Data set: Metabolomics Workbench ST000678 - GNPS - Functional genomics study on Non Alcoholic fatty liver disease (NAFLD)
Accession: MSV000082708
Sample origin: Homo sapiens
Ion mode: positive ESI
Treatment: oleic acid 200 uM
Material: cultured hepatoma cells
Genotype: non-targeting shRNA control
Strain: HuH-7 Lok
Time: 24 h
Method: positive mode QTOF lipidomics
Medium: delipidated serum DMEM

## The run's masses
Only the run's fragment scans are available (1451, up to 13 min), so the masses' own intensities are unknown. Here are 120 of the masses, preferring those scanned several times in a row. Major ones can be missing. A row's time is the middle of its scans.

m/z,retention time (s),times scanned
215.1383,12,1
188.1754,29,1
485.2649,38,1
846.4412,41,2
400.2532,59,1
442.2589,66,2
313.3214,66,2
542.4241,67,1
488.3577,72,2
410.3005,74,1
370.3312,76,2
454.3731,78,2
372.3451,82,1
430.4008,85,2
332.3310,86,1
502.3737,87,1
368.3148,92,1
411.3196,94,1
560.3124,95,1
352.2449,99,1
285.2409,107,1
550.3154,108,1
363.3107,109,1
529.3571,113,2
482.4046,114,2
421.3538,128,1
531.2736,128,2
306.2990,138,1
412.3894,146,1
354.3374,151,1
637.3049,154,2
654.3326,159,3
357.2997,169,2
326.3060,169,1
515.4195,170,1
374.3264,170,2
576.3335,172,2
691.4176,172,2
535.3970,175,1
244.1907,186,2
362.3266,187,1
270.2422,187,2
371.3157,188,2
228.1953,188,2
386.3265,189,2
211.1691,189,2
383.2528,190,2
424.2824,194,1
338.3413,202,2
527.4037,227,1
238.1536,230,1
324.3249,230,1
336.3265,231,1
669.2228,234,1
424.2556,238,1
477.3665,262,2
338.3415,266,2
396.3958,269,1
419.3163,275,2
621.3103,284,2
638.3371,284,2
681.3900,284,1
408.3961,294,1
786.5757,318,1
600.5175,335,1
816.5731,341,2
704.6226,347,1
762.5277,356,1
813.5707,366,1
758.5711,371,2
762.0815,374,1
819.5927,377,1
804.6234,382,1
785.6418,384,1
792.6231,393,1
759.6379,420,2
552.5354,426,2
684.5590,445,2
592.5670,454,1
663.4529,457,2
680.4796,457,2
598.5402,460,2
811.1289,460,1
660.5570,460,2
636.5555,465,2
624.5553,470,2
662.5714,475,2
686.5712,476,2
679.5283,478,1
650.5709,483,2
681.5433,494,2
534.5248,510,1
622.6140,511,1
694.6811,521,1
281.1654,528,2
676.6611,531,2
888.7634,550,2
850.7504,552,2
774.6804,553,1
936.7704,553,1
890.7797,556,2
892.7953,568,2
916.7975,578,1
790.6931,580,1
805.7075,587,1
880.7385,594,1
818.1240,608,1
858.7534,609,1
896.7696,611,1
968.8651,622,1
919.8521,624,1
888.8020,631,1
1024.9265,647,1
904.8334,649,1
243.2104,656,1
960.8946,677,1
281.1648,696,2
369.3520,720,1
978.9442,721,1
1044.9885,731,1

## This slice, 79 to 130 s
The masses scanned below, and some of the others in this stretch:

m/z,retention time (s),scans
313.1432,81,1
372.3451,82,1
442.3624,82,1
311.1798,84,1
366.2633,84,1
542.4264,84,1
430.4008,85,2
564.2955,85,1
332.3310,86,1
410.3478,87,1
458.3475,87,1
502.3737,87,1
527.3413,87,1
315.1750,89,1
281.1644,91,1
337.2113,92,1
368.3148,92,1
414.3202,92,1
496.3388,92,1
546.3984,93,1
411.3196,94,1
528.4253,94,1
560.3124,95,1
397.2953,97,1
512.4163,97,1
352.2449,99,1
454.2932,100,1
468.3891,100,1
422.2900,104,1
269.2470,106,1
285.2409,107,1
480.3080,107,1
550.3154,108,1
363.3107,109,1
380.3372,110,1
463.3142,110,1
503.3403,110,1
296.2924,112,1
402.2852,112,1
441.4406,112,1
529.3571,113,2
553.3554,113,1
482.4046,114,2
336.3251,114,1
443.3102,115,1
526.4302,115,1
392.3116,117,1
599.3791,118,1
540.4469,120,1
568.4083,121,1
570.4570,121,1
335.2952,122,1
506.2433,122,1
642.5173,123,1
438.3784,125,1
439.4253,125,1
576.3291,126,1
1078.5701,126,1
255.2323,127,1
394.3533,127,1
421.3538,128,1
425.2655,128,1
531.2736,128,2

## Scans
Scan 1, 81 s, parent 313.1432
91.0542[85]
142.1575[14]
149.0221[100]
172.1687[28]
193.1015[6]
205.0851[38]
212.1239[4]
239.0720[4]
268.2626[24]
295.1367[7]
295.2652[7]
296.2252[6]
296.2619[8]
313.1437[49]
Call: Tentative composition C19H21O4+. This spectrum alone may not be enough to confirm it. (p = 0.60).
Peak assignments: 91.0542: C7H7+; 149.0221: C8H5O3+; 193.1015: C15H13+; 205.0851: C12H13O3+; 313.1437: C19H21O4+ precursor
Candidates for C19H20O4 [M+H]+, with the chance of each: Benzyl butyl phthalate, CCCCOC(=O)c1ccccc1C(=O)OCc1ccccc1 (0.48); something else (0.52)

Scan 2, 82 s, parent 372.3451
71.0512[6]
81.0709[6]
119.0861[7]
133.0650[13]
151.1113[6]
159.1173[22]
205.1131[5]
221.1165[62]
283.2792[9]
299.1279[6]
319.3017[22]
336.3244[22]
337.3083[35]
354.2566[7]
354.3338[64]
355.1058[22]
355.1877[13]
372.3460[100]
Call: Tentative composition C22H46NO3+. This scan alone may not settle the call.

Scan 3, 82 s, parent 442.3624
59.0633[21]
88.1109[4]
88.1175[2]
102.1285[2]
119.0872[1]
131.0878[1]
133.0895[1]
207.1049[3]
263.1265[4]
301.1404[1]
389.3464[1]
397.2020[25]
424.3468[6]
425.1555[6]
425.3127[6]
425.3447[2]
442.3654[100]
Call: By mass alone: 102.1285 C6H16N+, 88.1109 C5H14N+. Formula: undetermined. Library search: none.

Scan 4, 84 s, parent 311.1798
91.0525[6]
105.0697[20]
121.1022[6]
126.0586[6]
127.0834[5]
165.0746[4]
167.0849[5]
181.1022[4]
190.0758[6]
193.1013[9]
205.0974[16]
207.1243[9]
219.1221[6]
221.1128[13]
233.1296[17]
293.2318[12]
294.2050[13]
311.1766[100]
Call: By mass alone: 105.0697 C8H9+. Formula: undetermined. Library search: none.

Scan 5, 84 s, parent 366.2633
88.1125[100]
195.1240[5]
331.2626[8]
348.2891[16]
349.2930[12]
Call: By mass alone: 88.1125 C5H14N+. Candidate ion formulas, none certain: C21H36NO4+ 0.55. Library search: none.

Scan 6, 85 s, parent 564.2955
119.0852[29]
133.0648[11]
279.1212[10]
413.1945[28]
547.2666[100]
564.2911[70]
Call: Tentative composition C33H42NO7+. (p = 0.57).
Peak assignments: 119.0852: C9H11+; 133.0648: C9H9O+; 279.1212: C15H19O5+; 413.1945: C24H29O6+; 547.2666: C33H39O7+; 564.2911: C33H42NO7+ precursor

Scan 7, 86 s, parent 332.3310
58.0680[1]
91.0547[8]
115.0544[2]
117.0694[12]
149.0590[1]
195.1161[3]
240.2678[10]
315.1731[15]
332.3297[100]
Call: Composition C23H42N+; not identified further. (p = 1.00). Likely class: Benzene and substituted derivatives.
Peak assignments: 91.0547: C7H7+; 117.0694: C9H9+; 240.2678: C16H34N+; 332.3297: C23H42N+ precursor

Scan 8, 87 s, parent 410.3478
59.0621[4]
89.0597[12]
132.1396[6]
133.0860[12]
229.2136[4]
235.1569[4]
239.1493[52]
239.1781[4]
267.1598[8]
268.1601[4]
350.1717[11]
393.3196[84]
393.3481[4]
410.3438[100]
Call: Precursor loses NH3 to 393.3196. By mass alone: 89.0597 C4H9O2+. Formula: undetermined. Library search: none.

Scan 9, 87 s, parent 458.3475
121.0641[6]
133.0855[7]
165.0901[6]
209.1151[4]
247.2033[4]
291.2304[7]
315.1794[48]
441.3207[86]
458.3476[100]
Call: Ion C25H48NO6+, likely [M+NH4]+ of C25H44O6; structure open. (p = 0.99). Likely class: Benzene and substituted derivatives.
Peak assignments: 121.0641: C8H9O+; 165.0901: C10H13O2+; 315.1794: C16H27O6+; 441.3207: C25H45O6+; 458.3476: C25H48NO6+ precursor
Candidates for C25H44O6 [M+NH4]+, with the chance of each: CCCCCCC(C)(C)c1ccc(OCCOCCOCCOCCOCCO)cc1 (0.50); CCCCCCCCCc1ccc(OCCOCCOCCOCCOCCO)cc1 (0.06); CCC(C)CCC(CC)c1ccc(OCCOCCOCCOCCOCCO)cc1 (0.04); CCCCCC(C)(CC)c1ccc(OCCOCCOCCOCCOCCO)cc1 (0.04); something else (0.36)

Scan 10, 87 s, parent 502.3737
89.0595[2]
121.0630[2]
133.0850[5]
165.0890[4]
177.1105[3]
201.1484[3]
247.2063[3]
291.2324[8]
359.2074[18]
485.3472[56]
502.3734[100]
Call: Ion C27H52NO7+, likely [M+NH4]+ of C27H48O7; structure open. (p = 0.90). Likely class: Benzene and substituted derivatives.
Peak assignments: 201.1484: C11H21O3+; 247.2063: C17H27O+; 359.2074: C18H31O7+; 485.3472: C27H49O7+; 502.3734: C27H52NO7+ precursor
Candidates for C27H48O7 [M+NH4]+, with the chance of each: CCCCCCC(C)(C)c1ccc(OCCOCCOCCOCCOCCOCCO)cc1 (0.13); CCCCCCCCCc1ccc(OCCOCCOCCOCCOCCOCCO)cc1 (0.12); something else (0.75)

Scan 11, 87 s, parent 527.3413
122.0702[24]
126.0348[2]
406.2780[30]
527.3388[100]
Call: Ion C30H47N4O2S+, likely [M]+ of C30H47N4O2S; structure open. (p = 0.94). Likely class: Diazines.
Peak assignments: 122.0702: C6H8N3+; 406.2780: C24H40NO2S+; 527.3388: C30H47N4O2S+ precursor
Candidates for C30H47N4O2S [M]+, with the chance of each: CCCCCC=CCC=CCCCCCCCC(=O)OCCc1sc[n+](Cc2cnc(C)nc2N)c1C (in silico) (0.13); CCCCCC=CCC=CCCCCCCCC(=O)Nc1nc(C)ncc1C[n+]1csc(CCO)c1C (in silico) (0.06); something else (0.81)

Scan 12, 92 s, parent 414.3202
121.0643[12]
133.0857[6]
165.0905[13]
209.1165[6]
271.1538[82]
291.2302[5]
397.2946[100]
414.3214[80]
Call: Ion C23H44NO5+, likely [M+NH4]+ of C23H40O5; structure open. (p = 0.94).
Peak assignments: 121.0643: C8H9O+; 165.0905: C10H13O2+; 209.1165: C12H17O3+; 271.1538: C14H23O5+; 397.2946: C23H41O5+; 414.3214: C23H44NO5+ precursor

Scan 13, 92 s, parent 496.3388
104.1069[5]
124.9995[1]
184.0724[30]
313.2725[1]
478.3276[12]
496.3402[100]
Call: lysophosphatidylcholine; LPC 16:0; C24H50NO7P; [M+H]+. Branching and the place of the chain on the backbone are not determined.
Peak assignments: 104.1069: C5H14NO+; 124.9995: C2H6O4P+; 184.0724: C5H15NO4P+; 313.2725: C19H37O3+; 478.3276: C24H49NO6P+; 496.3402: C24H51NO7P+ precursor

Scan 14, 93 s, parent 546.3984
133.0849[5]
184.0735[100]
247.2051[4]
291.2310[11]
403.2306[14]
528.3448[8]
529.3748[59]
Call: Candidate ion formulas, none certain: C29H56NO8+ 0.80. If right, neutral C29H52O8, [M+NH4]+. Under C29H56NO8+: assigned ions: 529.3748 C29H53O8+, 403.2306 C20H35O8+, 291.2310 C19H31O2+, 247.2051 C17H27O+. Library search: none.

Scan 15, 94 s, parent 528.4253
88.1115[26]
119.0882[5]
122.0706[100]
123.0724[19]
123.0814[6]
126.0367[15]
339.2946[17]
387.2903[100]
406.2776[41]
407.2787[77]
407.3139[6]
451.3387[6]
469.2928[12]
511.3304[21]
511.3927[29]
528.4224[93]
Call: By mass alone: 123.0814 C8H11O+, 122.0706 C6H8N3+, 88.1115 C5H14N+. Formula: undetermined. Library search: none.

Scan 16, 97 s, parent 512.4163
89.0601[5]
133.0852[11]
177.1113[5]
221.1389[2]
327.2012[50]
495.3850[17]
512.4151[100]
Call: Ion C26H58NO8+, likely [M+NH4]+ of C26H54O8; structure open. (p = 0.97). Likely class: Organooxygen compounds.
Peak assignments: 89.0601: C4H9O2+; 133.0852: C6H13O3+; 177.1113: C8H17O4+; 221.1389: C10H21O5+; 327.2012: C14H31O8+; 512.4151: C26H58NO8+ precursor
Candidates for C26H54O8 [M+NH4]+, with the chance of each: Dodecylheptaglycol, CCCCCCCCCCCCOCCOCCOCCOCCOCCOCCOCCO (0.18); CCCCCCCCCCC(C)OCCOCCOCCOCCOCCOCCOCCO (in silico) (0.07); CCCCCCCC(CCCC)OCCOCCOCCOCCOCCOCCOCCO (0.06); something else (0.69)

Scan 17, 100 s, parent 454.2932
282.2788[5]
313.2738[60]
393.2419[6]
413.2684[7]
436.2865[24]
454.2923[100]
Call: LPE 16:0, C21H44NO7P, [M+H]+; lysophosphatidylethanolamine by its class-specific fragments.
Peak assignments: 282.2788: C18H36NO+; 313.2738: C19H37O3+; 393.2419: C19H38O6P+; 413.2684: C19H42O7P+; 454.2923: C21H45NO7P+ precursor

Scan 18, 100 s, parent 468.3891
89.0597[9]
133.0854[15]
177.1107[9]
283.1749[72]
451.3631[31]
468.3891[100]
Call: Ion C24H54NO7+, likely [M+NH4]+ of C24H50O7; structure open. (p = 0.98). Likely class: Organooxygen compounds.
Peak assignments: 283.1749: C12H27O7+; 451.3631: C24H51O7+; 468.3891: C24H54NO7+ precursor
Candidates for C24H50O7 [M+NH4]+, with the chance of each: Hexaethylene glycol monododecyl ether, CCCCCCCCCCCCOCCOCCOCCOCCOCCOCCO (0.45); CCCCCCCCCCC(C)OCCOCCOCCOCCOCCOCCO (in silico) (0.04); CCCCCCCC(CCCC)OCCOCCOCCOCCOCCOCCO (0.03); something else (0.48)

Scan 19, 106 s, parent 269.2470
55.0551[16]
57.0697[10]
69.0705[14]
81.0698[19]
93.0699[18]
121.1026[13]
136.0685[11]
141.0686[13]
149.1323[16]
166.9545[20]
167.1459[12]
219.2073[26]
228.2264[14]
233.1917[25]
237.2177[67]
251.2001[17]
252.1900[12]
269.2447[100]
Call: By mass alone: 81.0698 C6H9+, 69.0705 C5H9+, 57.0697 C4H9+, 55.0551 C4H7+. Formula: undetermined. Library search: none.

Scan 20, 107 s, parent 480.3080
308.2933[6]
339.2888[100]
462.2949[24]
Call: Level 3: LPE 18:1 | C23H46NO7P | [M+H]+. Double-bond position and branching are not determined.
Peak assignments: 308.2933: C20H38NO+; 339.2888: C21H39O3+; 462.2949: C23H45NO6P+

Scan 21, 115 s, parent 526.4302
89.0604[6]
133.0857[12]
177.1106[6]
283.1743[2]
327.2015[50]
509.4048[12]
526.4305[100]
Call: Ion C27H60NO8+, likely [M+NH4]+ of C27H56O8; structure open. (p = 0.92). Likely class: Organooxygen compounds.
Peak assignments: 283.1743: C12H27O7+; 327.2015: C14H31O8+; 509.4048: C27H57O8+; 526.4305: C27H60NO8+ precursor

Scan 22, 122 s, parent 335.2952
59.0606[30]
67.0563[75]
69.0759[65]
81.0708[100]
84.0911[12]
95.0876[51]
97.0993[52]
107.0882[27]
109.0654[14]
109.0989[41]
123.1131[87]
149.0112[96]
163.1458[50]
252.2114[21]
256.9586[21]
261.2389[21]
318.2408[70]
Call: By mass alone: 109.0654 C7H9O+, 81.0708 C6H9+, 59.0606 C2H7N2+. Formula: undetermined. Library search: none.

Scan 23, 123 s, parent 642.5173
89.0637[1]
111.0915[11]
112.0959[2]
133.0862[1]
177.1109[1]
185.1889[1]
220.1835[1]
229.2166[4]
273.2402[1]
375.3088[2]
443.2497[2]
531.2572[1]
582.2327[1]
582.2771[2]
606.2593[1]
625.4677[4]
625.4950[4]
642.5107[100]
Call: By mass alone: 133.0862 C6H13O3+, 111.0915 C6H11N2+. Formula: undetermined. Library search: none.

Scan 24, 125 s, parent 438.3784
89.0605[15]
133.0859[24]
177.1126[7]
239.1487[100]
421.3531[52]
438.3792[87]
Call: Ion C23H52NO6+, likely [M+NH4]+ of C23H48O6; structure open. (p = 0.98). Likely class: Organooxygen compounds.
Peak assignments: 239.1487: C10H23O6+; 421.3531: C23H49O6+; 438.3792: C23H52NO6+ precursor
Candidates for C23H48O6 [M+NH4]+, with the chance of each: 2-[2-[2-[2-(2-tridecoxyethoxy)ethoxy]ethoxy]ethoxy]ethanol, CCCCCCCCCCCCCOCCOCCOCCOCCOCCO (0.20); CCCCCCCCCCCC(C)OCCOCCOCCOCCOCCO (in silico) (0.08); CC(C)CC(C)CCCC(C)CCOCCOCCOCCOCCOCCO (0.03); something else (0.69)

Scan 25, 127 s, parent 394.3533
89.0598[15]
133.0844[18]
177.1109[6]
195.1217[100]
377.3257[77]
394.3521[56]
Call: Ion C21H48NO5+, likely [M+NH4]+ of C21H44O5; structure open. (p = 0.95). Likely class: Organooxygen compounds.
Peak assignments: 195.1217: C8H19O5+; 377.3257: C21H45O5+; 394.3521: C21H48NO5+ precursor
Candidates for C21H44O5 [M+NH4]+, with the chance of each: 2-[2-[2-(2-tridecoxyethoxy)ethoxy]ethoxy]ethanol, CCCCCCCCCCCCCOCCOCCOCCOCCO (0.26); 2-[2-[2-[2-(11-methyldodecoxy)ethoxy]ethoxy]ethoxy]ethanol, CC(C)CCCCCCCCCCOCCOCCOCCOCCO (0.03); something else (0.71)

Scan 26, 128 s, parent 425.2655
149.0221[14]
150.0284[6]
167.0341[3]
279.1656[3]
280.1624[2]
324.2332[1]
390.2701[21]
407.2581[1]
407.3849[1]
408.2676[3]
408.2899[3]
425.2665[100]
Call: Tentative composition C25H38NaO4+. Another ion of the same compound would help confirm this.

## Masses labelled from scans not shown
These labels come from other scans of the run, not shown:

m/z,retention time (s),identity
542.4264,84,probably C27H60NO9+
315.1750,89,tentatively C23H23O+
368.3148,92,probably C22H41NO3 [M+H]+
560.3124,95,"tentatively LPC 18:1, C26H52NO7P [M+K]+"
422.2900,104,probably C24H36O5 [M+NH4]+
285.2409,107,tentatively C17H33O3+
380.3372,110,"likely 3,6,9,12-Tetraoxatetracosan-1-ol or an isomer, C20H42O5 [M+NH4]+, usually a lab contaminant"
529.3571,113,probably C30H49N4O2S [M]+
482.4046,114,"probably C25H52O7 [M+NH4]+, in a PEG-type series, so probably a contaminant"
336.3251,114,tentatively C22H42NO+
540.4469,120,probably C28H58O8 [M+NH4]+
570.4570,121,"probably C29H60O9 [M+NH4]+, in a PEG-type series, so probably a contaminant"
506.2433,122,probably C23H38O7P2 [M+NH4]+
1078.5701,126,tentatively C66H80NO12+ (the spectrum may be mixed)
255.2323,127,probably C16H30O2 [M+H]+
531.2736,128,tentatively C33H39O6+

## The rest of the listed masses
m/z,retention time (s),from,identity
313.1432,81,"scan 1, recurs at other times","tentatively C19H21O4+ (perhaps background, or a peak's tail)"
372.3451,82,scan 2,tentatively C22H46NO3+
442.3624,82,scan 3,unknown
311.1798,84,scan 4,unknown
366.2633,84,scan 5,unknown
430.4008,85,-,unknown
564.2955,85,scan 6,tentatively C33H42NO7+
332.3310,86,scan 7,C23H42N+
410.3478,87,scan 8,unknown
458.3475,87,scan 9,"probably C25H44O6 [M+NH4]+, in a PEG-type series, so probably a contaminant"
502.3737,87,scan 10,"probably C27H48O7 [M+NH4]+, in a PEG-type series, so probably a contaminant"
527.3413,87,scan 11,probably C30H47N4O2S [M]+
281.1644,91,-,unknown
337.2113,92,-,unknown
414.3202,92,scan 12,"probably C23H40O5 [M+NH4]+, in a PEG-type series, so probably a contaminant"
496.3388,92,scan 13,"LPC 16:0, C24H50NO7P [M+H]+"
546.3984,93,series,"likely an ethoxylated polymer, one of a series 44.026 Da apart in neutral mass"
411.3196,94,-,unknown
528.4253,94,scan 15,unknown
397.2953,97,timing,"probably [M+H]+ of the molecule that gives 414.3202 (C23H40O5), in a PEG-type series, so probably a contaminant"
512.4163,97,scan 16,probably C26H54O8 [M+NH4]+
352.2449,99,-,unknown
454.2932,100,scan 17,"LPE 16:0, C21H44NO7P [M+H]+"
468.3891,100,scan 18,probably C24H50O7 [M+NH4]+
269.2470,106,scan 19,unknown
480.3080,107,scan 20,"LPE 18:1, C23H46NO7P [M+H]+"
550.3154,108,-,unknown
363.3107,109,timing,"probably [M+H]+ of the molecule that gives 380.3372 (likely 3,6,9,12-Tetraoxatetracosan-1-ol or an isomer), usually a lab contaminant"
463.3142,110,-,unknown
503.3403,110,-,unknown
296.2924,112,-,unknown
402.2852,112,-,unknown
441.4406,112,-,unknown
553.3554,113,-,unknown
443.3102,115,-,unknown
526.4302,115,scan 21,"probably C27H56O8 [M+NH4]+, in a PEG-type series, so probably a contaminant"
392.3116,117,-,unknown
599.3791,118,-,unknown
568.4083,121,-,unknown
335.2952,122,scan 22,unknown
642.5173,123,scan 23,unknown
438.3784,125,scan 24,"probably C23H48O6 [M+NH4]+, in a PEG-type series, so probably a contaminant"
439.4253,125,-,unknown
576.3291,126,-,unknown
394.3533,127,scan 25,"probably C21H44O5 [M+NH4]+, in a PEG-type series, so probably a contaminant"
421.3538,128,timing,"probably [M+H]+ of the molecule that gives 438.3784 (C23H48O6), in a PEG-type series, so probably a contaminant"
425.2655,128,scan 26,tentatively C25H38NaO4+

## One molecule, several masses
- At 92 s, 2 masses probably come from one molecule, C23H40O5, in a PEG-type series, so probably a contaminant: 414.3202 [M+NH4]+ and 397.2953 [M+H]+.
- At 110 s, 2 masses probably come from one molecule, likely 3,6,9,12-Tetraoxatetracosan-1-ol or an isomer (C20H42O5), usually a lab contaminant: 380.3372 [M+NH4]+ and 363.3107 [M+H]+.
- At 125 s, 2 masses probably come from one molecule, C23H48O6, in a PEG-type series, so probably a contaminant: 438.3784 [M+NH4]+ and 421.3538 [M+H]+.